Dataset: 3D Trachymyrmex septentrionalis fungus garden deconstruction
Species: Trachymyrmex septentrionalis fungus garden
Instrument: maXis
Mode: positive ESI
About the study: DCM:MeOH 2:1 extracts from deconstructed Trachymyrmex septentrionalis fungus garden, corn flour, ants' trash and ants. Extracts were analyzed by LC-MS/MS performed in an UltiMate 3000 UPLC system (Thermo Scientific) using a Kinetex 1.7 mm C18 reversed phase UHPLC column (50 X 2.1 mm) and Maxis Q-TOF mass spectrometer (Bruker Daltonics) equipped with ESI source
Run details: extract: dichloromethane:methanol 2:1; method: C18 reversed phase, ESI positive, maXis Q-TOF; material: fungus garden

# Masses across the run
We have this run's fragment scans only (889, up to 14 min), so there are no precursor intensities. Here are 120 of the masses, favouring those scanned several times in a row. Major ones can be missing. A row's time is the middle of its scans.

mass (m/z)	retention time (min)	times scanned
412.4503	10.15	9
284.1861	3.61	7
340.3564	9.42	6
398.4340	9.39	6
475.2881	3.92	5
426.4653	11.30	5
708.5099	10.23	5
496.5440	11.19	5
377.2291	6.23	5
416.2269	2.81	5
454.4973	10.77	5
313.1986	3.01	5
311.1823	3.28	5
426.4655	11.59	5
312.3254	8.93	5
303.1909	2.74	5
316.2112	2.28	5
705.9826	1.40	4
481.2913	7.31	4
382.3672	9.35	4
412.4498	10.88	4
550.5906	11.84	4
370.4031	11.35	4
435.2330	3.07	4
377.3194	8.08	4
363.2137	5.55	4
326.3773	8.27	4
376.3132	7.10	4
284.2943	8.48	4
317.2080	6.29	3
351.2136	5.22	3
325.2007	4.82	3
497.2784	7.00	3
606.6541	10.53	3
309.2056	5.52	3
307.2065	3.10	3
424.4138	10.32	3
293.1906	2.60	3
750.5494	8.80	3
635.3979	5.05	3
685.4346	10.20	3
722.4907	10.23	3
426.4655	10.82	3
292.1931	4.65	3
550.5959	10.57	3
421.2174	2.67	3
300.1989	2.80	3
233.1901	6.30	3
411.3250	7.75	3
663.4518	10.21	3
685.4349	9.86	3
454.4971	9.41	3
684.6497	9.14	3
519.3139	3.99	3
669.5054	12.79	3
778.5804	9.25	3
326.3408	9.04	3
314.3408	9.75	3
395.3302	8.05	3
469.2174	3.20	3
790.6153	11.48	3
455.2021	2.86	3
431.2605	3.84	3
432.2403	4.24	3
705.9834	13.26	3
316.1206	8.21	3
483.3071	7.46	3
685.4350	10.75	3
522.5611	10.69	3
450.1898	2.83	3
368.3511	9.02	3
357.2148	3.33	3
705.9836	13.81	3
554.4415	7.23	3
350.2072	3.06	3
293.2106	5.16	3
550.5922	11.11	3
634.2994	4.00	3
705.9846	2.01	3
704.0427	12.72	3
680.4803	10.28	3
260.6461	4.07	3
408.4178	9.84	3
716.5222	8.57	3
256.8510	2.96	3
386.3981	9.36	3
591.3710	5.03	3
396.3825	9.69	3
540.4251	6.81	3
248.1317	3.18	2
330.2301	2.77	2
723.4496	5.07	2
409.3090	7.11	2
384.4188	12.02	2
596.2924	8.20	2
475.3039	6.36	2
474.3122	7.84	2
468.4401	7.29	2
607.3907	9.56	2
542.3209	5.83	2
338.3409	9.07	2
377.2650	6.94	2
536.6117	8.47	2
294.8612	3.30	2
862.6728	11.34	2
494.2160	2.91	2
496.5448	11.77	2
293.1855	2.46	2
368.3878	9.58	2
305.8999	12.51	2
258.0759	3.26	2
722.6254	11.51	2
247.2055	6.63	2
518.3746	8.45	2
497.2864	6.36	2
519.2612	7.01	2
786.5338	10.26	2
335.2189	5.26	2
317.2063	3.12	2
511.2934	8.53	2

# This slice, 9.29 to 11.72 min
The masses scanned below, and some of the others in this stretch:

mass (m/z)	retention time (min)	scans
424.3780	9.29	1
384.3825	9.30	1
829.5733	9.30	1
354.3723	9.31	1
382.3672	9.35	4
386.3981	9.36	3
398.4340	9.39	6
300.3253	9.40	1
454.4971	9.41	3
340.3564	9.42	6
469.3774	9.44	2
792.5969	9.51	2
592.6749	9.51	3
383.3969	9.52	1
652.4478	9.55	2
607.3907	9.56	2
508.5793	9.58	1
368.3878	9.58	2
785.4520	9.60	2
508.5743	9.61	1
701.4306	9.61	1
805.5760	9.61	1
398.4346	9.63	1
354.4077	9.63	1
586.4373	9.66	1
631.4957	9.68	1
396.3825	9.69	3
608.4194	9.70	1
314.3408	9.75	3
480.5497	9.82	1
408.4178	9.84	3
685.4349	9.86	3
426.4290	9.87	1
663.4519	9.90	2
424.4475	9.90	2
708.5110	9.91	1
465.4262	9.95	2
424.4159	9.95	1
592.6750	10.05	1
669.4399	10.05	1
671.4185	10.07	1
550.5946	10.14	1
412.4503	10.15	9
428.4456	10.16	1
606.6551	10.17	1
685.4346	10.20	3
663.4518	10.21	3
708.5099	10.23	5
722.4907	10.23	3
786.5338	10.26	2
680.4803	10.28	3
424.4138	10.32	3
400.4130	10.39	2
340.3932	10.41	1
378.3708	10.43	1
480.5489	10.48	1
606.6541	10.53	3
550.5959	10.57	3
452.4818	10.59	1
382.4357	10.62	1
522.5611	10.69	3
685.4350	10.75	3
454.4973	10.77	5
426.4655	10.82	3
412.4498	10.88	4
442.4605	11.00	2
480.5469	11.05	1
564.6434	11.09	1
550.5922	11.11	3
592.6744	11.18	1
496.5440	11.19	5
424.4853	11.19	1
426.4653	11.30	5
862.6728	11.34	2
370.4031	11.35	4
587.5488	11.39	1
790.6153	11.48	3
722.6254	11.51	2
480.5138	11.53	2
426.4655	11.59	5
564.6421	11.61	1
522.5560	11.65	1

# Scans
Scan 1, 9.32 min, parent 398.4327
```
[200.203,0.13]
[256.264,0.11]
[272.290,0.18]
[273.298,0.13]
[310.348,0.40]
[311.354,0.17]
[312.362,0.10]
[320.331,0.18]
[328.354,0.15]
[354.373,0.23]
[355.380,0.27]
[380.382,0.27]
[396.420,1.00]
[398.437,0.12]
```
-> Best ion formula, uncertain: C26H56NO+. A better scan would help confirm this.

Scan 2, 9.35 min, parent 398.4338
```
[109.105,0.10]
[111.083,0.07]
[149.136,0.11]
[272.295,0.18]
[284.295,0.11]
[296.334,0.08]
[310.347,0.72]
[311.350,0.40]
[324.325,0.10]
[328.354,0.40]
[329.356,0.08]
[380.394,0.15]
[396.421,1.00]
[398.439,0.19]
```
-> Best ion formula, uncertain: C26H56NO+. A better scan would help confirm this.

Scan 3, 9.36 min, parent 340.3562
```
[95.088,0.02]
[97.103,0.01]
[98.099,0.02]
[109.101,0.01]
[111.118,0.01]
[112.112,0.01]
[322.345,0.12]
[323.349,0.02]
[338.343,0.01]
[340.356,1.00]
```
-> Composition C22H46NO+; not identified further. A better scan would help confirm this.

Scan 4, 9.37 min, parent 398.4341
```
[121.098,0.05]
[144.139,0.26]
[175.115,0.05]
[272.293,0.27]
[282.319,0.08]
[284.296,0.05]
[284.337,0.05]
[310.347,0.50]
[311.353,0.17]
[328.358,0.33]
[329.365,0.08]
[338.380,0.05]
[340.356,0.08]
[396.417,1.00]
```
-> Composition C26H56NO+; not identified further. A better scan would help confirm this.

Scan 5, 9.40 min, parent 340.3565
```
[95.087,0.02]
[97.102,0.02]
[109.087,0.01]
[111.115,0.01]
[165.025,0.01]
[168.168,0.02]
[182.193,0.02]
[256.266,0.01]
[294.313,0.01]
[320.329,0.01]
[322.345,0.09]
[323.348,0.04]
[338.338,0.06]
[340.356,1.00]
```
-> Composition C22H46NO+; not identified further. A better scan would help confirm this.

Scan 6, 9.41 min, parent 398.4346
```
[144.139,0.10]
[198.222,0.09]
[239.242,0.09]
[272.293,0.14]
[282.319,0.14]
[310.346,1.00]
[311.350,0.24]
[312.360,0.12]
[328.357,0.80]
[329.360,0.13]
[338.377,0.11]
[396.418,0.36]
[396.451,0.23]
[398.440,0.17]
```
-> Best ion formula, uncertain: C26H56NO+. A better scan would help confirm this.
Peak formulas, by exact mass:
- m/z 144.139 C8H18NO+
- m/z 198.222 C13H28N+
- m/z 310.346 C21H44N+ loss of C5H12O
- m/z 328.357 C21H46NO+ loss of C5H10
- m/z 398.440 C26H56NO+ (precursor)

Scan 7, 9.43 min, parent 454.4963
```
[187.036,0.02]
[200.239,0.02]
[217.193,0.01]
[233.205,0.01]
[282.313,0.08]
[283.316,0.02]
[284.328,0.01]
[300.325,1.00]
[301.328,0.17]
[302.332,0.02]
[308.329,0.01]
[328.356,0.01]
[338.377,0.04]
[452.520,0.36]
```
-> Best ion formula, uncertain: C30H64NO+.
Peak formulas, by exact mass:
- m/z 300.325 C19H42NO+

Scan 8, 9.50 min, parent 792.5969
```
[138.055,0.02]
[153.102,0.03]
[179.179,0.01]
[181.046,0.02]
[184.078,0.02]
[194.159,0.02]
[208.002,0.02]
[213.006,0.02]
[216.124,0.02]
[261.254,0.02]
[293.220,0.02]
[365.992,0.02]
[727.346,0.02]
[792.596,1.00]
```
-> Best ion formula, uncertain: C44H83NNaO9+. Another ion of the same compound would help confirm this.

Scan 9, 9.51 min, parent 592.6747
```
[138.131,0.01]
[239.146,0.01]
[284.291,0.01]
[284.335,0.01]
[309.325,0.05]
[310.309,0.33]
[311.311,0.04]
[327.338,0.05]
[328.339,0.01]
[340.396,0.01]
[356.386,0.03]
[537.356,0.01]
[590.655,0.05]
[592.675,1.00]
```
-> Best ion formula, uncertain: C41H86N+.

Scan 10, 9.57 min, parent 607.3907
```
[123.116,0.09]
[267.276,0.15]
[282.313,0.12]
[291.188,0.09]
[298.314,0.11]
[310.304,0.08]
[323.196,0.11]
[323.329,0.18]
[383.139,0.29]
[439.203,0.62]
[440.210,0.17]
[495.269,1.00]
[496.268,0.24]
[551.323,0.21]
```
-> Best ion formula, uncertain: C38H56O4P+.
Peak formulas, by exact mass:
- m/z 439.203 C26H32O4P+
- m/z 440.210 C26H33O4P+•
- m/z 495.269 C30H40O4P+

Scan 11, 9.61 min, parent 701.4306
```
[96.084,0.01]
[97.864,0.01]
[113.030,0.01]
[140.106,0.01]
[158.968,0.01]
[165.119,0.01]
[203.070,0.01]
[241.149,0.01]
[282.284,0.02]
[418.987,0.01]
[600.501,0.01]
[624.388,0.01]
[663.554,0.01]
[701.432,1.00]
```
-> Best ion formula, uncertain: C42H63NaO5P+. Another ion of the same compound would help confirm this.

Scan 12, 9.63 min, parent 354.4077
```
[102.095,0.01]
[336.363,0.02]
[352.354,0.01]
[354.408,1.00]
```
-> Best ion formula, uncertain: C24H52N+. A better scan would help confirm this.

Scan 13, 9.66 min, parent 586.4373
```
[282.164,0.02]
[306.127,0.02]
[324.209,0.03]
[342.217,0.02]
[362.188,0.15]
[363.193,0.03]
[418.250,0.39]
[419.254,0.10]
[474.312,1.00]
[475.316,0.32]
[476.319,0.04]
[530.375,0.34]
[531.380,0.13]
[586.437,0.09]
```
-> C36H61NO3P+; most likely C36H60NO3P as [M+H]+. No structure assigned. Likely class: Benzene and substituted derivatives.
Ranked candidates for C36H60NO3P [M+H]+:
- CCCCN(CCCC)P(=O)(Oc1ccc(C(C)(C)C)cc1C(C)(C)C)Oc1ccc(C(C)(C)C)cc1C(C)(C)C (in silico) 11%
- CC(C)(C)c1cc(C(C)(C)C)c(OP(N)(=O)Oc2c(C(C)(C)C)cc(C(C)(C)C)cc2C(C)(C)C)c(C(C)(C)C)c1 (in silico) 3%
- not listed 86%
Peak formulas, by exact mass:
- m/z 362.188 C20H29NO3P+
- m/z 418.250 C24H37NO3P+
- m/z 474.312 C28H45NO3P+
- m/z 530.375 C32H53NO3P+ loss of C4H8
- m/z 586.437 C36H61NO3P+ (precursor)

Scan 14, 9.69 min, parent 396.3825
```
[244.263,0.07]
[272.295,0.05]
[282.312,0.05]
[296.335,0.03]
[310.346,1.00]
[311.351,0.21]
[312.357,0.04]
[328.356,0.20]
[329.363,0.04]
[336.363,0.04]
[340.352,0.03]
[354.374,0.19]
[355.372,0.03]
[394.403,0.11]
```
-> Best ion formula, uncertain: C25H50NO2+. A better scan would help confirm this.
Peak formulas, by exact mass:
- m/z 244.263 C15H34NO+
- m/z 272.295 C17H38NO+
- m/z 310.346 C21H44N+ loss of C4H6O2
- m/z 354.374 C23H48NO+ loss of C2H2O

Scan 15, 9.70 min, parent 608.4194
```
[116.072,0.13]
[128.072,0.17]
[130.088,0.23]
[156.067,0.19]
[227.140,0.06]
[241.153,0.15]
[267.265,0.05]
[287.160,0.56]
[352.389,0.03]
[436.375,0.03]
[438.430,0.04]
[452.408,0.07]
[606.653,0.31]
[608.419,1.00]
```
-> Appears at about the same time as scan 13, and the two masses fit one molecule, C36H60NO3P, as [M+H]+ there and [M+Na]+ here. That would make the ion C36H60NNaO3P+.

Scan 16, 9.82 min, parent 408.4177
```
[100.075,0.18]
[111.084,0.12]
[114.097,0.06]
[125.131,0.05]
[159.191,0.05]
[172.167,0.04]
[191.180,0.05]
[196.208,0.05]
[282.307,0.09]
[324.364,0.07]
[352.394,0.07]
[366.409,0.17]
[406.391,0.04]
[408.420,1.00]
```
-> Best ion formula, uncertain: C27H54NO+. A better scan would help confirm this.

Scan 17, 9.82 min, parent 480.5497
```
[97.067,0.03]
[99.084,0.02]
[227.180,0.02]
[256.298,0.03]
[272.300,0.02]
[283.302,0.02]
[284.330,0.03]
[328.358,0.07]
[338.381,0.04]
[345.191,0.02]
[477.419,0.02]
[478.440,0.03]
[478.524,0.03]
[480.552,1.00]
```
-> Best ion formula, uncertain: C33H70N+.

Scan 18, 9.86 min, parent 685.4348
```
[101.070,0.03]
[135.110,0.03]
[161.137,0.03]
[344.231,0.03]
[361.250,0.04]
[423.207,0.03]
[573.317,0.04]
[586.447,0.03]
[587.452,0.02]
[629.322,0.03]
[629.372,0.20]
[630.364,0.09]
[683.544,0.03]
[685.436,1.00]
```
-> Best ion formula, uncertain: C42H63NaO4P+. Another ion of the same compound would help confirm this.

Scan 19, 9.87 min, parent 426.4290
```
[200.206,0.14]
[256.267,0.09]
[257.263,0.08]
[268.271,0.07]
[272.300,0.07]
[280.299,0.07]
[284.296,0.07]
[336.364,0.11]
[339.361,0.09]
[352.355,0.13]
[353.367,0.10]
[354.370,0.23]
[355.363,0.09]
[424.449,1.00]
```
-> Best ion formula, uncertain: C27H56NO2+. A better scan would help confirm this. Some main peaks are unassigned, so the spectrum may be mixed.

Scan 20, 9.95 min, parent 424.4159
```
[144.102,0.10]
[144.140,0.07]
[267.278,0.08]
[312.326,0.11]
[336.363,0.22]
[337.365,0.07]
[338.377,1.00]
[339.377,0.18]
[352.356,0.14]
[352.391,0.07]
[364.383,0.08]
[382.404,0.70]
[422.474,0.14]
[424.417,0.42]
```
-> Best ion formula, uncertain: C27H54NO2+.

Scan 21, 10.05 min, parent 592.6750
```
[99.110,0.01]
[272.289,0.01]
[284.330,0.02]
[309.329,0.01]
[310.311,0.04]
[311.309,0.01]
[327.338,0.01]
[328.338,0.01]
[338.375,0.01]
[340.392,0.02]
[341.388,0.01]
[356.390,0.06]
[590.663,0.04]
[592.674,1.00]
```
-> Composition C41H86N+; not identified further. A better scan would help confirm this.

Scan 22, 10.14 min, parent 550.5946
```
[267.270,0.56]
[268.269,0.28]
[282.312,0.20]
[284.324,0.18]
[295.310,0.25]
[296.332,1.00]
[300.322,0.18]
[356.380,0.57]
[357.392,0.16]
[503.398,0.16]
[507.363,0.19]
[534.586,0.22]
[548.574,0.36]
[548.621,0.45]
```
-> Best ion formula, uncertain: C37H76NO+. A better scan would help confirm this.

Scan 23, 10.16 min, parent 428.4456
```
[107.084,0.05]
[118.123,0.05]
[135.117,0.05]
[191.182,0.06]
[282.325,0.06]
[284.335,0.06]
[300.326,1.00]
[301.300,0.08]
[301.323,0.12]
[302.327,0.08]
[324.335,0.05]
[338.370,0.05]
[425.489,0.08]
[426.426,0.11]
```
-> Best ion formula, uncertain: C27H58NO2+.
Peak formulas, by exact mass:
- m/z 118.123 C6H16NO+
- m/z 135.117 C10H15+
- m/z 300.326 C19H42NO+

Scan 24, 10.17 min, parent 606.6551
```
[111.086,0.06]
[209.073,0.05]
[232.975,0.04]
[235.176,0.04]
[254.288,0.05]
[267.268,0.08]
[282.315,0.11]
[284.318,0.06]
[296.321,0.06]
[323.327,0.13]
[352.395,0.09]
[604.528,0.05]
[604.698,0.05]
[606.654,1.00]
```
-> Likely siloxane background ion. A better scan would help confirm this.

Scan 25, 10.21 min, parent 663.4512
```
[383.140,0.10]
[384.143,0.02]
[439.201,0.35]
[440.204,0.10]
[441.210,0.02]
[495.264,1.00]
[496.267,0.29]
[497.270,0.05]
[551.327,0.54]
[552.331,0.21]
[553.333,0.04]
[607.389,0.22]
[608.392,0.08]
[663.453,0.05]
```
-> Composition C42H64O4P+; not identified further. A better scan would help confirm this.

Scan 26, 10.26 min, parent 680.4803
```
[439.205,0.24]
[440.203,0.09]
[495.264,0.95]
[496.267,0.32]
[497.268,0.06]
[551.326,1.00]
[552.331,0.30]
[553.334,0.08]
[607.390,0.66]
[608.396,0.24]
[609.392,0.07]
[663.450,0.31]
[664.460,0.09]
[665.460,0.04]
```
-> Best ion formula, uncertain: C42H67NO4P+.

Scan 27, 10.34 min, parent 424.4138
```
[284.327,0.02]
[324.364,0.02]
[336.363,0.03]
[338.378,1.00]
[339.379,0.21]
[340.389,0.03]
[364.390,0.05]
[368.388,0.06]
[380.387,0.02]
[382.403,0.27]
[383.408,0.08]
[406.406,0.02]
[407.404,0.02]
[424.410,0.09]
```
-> Composition C27H54NO2+; not identified further. A better scan would help confirm this.
Peak formulas, by exact mass:
- m/z 338.378 C23H48N+ loss of C4H6O2
- m/z 368.388 C24H50NO+ loss of C3H4O

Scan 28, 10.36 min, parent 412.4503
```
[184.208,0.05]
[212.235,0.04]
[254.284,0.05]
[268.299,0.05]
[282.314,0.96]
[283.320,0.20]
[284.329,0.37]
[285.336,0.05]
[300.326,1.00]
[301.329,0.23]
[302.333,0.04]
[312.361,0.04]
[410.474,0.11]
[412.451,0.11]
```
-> Composition C27H58NO+; not identified further. A better scan would help confirm this.

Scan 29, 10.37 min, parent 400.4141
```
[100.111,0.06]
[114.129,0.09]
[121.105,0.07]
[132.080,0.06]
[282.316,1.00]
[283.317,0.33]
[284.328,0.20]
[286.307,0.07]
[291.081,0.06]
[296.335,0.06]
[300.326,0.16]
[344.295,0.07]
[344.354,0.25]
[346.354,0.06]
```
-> Best ion formula, uncertain: C25H54NO2+. A better scan would help confirm this.
Peak formulas, by exact mass:
- m/z 114.129 C7H16N+
- m/z 282.316 C19H40N+
- m/z 300.326 C19H42NO+
- m/z 344.354 C21H46NO2+ loss of C4H8

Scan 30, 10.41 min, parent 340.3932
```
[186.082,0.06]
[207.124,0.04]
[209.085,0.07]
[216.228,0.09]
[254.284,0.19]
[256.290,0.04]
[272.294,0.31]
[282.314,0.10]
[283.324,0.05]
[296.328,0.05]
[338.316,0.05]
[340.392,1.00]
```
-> Best ion formula, uncertain: C23H50N+.

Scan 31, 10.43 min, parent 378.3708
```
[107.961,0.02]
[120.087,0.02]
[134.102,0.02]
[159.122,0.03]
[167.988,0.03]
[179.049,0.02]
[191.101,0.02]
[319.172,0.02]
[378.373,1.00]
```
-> Best ion formula, uncertain: C25H48NO+. A better scan would help confirm this.

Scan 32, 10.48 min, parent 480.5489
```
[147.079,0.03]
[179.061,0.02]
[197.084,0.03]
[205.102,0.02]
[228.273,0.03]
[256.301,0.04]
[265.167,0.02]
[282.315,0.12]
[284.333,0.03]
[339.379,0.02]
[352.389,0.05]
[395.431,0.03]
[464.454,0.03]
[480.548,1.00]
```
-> Best ion formula, uncertain: C33H70N+.

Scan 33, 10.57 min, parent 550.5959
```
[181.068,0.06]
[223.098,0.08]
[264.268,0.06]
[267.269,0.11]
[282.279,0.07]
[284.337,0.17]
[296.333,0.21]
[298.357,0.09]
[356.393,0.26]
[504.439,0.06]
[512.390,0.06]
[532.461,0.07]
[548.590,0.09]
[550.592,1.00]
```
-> Best ion formula, uncertain: C37H76NO+. A better scan would help confirm this.

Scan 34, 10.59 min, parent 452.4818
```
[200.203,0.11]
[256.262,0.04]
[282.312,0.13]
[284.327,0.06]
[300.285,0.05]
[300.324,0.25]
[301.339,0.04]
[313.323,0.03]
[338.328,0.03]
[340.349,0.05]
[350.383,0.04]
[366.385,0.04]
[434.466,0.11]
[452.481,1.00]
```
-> Best ion formula, uncertain: C30H62NO+. A better scan would help confirm this.

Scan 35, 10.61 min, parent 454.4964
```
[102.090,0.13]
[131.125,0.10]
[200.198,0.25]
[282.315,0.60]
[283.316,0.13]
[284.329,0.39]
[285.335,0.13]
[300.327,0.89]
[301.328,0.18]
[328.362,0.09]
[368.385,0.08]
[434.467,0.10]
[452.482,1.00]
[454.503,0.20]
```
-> Best ion formula, uncertain: C30H64NO+. A better scan would help confirm this.

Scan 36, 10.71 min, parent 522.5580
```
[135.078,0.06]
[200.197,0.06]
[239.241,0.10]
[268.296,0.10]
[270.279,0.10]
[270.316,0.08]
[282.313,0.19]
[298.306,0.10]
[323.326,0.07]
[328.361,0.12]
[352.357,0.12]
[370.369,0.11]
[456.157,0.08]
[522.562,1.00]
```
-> Best ion formula, uncertain: C35H72NO+. A better scan would help confirm this.

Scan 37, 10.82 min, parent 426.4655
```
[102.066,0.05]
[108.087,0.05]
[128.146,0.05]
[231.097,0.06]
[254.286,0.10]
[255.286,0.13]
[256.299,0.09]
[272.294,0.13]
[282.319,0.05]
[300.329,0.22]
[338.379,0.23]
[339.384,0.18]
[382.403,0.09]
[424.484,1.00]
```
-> Best ion formula, uncertain: C28H60NO+.

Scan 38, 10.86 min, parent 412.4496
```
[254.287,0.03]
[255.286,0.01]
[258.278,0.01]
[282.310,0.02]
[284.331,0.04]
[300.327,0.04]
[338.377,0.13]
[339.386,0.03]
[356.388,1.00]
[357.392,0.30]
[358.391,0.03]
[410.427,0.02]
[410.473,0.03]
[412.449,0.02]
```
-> Best ion formula, uncertain: C27H58NO+.
Peak formulas, by exact mass:
- m/z 284.331 C19H42N+
- m/z 338.377 C23H48N+ loss of C4H10O
- m/z 356.388 C23H50NO+ loss of C4H8
- m/z 412.449 C27H58NO+ (precursor)

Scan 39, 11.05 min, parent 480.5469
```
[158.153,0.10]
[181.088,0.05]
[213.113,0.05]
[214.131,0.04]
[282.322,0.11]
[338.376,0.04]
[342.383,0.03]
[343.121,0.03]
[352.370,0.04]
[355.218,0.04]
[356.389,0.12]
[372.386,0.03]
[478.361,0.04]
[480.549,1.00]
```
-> Best ion formula, uncertain: C33H70N+. A better scan would help confirm this.

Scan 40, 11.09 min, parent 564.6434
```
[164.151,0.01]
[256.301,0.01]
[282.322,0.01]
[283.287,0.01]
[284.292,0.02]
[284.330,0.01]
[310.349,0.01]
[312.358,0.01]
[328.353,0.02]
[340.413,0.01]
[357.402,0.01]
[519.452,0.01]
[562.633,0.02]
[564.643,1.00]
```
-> Best ion formula, uncertain: C39H82N+.

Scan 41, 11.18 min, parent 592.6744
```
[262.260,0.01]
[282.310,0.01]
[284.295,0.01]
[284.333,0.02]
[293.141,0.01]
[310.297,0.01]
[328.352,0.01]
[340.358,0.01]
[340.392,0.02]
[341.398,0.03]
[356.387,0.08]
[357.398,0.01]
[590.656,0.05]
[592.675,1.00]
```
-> Composition C41H86N+; not identified further. A better scan would help confirm this.

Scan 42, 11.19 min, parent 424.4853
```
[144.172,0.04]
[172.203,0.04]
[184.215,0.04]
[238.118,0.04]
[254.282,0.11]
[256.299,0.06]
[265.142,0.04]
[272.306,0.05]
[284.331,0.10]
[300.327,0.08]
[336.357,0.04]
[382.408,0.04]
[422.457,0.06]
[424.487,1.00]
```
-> Best ion formula, uncertain: C29H62N+. A better scan would help confirm this.

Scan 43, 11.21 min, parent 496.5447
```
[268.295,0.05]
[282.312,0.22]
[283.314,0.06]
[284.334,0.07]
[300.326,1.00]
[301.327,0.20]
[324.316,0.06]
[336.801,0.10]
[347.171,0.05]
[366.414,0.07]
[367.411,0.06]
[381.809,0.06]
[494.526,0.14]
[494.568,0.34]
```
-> Composition C33H70NO+; not identified further. A better scan would help confirm this.

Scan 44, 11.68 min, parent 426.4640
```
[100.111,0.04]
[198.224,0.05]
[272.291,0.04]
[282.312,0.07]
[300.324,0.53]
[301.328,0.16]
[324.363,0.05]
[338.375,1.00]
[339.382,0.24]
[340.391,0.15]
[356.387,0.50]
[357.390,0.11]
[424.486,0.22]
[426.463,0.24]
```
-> Best ion formula, uncertain: C28H60NO+. A better scan would help confirm this.

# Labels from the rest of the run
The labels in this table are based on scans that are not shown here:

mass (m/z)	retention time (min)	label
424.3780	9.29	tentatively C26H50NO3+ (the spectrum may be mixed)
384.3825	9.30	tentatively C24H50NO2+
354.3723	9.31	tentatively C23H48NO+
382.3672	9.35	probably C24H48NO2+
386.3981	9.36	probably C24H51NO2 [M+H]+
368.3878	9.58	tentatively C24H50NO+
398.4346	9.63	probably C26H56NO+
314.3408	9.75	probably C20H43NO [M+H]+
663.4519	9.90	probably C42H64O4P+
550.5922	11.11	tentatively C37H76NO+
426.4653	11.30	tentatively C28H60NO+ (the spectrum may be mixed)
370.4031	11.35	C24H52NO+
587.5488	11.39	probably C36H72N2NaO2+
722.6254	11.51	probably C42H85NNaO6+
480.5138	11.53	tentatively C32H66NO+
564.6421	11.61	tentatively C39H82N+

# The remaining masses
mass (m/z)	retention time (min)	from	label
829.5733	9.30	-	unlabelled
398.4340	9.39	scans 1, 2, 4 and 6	tentatively C26H56NO+
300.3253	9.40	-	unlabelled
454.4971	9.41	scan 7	tentatively C30H64NO+
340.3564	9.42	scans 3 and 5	probably C22H46NO+
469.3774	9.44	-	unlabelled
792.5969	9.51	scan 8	tentatively C44H83NNaO9+
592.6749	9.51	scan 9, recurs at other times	tentatively C41H86N+ (perhaps background, or a peak's tail)
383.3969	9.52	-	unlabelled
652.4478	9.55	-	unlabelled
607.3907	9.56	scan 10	tentatively C38H56O4P+
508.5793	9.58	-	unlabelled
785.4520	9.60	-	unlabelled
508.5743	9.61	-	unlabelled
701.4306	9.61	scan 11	tentatively C42H63NaO5P+
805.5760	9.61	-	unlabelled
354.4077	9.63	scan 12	tentatively C24H52N+
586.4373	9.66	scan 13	probably C36H60NO3P [M+H]+
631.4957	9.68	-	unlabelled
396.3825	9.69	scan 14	tentatively C25H50NO2+
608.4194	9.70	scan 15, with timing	probably [M+Na]+ of the molecule that gives 586.4373 (C36H60NO3P)
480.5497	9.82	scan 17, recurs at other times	tentatively C33H70N+ (perhaps background, or a peak's tail)
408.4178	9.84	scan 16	tentatively C27H54NO+
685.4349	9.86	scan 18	tentatively C42H63NaO4P+
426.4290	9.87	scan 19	tentatively C27H56NO2+ (the spectrum may be mixed)
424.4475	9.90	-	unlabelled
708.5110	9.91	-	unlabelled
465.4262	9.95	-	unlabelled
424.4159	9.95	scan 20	tentatively C27H54NO2+
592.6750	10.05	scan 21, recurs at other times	probably C41H86N+ (perhaps background, or a peak's tail)
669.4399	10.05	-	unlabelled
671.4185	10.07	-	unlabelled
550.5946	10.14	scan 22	tentatively C37H76NO+
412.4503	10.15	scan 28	probably C27H58NO+
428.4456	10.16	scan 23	tentatively C27H58NO2+
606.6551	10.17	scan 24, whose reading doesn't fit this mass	unlabelled
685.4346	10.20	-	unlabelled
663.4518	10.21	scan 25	probably C42H64O4P+
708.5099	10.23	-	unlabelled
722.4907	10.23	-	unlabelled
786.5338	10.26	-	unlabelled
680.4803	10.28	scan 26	tentatively C42H67NO4P+
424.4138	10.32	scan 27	probably C27H54NO2+
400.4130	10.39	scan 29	tentatively C25H54NO2+
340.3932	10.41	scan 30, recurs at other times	tentatively C23H50N+ (perhaps background, or a peak's tail)
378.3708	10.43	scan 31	tentatively C25H48NO+
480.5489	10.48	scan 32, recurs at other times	tentatively C33H70N+ (perhaps background, or a peak's tail)
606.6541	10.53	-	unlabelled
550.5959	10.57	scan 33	tentatively C37H76NO+
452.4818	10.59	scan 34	tentatively C30H62NO+
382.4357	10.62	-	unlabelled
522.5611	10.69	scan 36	tentatively C35H72NO+
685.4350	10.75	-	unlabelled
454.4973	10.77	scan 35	tentatively C30H64NO+
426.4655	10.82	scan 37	tentatively C28H60NO+
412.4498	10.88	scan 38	tentatively C27H58NO+
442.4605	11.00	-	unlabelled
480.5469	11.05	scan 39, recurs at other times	tentatively C33H70N+ (perhaps background, or a peak's tail)
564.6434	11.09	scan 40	tentatively C39H82N+
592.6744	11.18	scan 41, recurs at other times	probably C41H86N+ (perhaps background, or a peak's tail)
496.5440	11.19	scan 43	probably C33H70NO+
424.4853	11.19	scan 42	tentatively C29H62N+
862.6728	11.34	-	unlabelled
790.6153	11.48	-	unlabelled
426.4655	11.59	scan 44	tentatively C28H60NO+
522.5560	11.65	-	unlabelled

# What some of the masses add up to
- At 9.66 min, 2 masses probably come from one molecule, C36H60NO3P: 586.4373 [M+H]+ and 608.4194 [M+Na]+.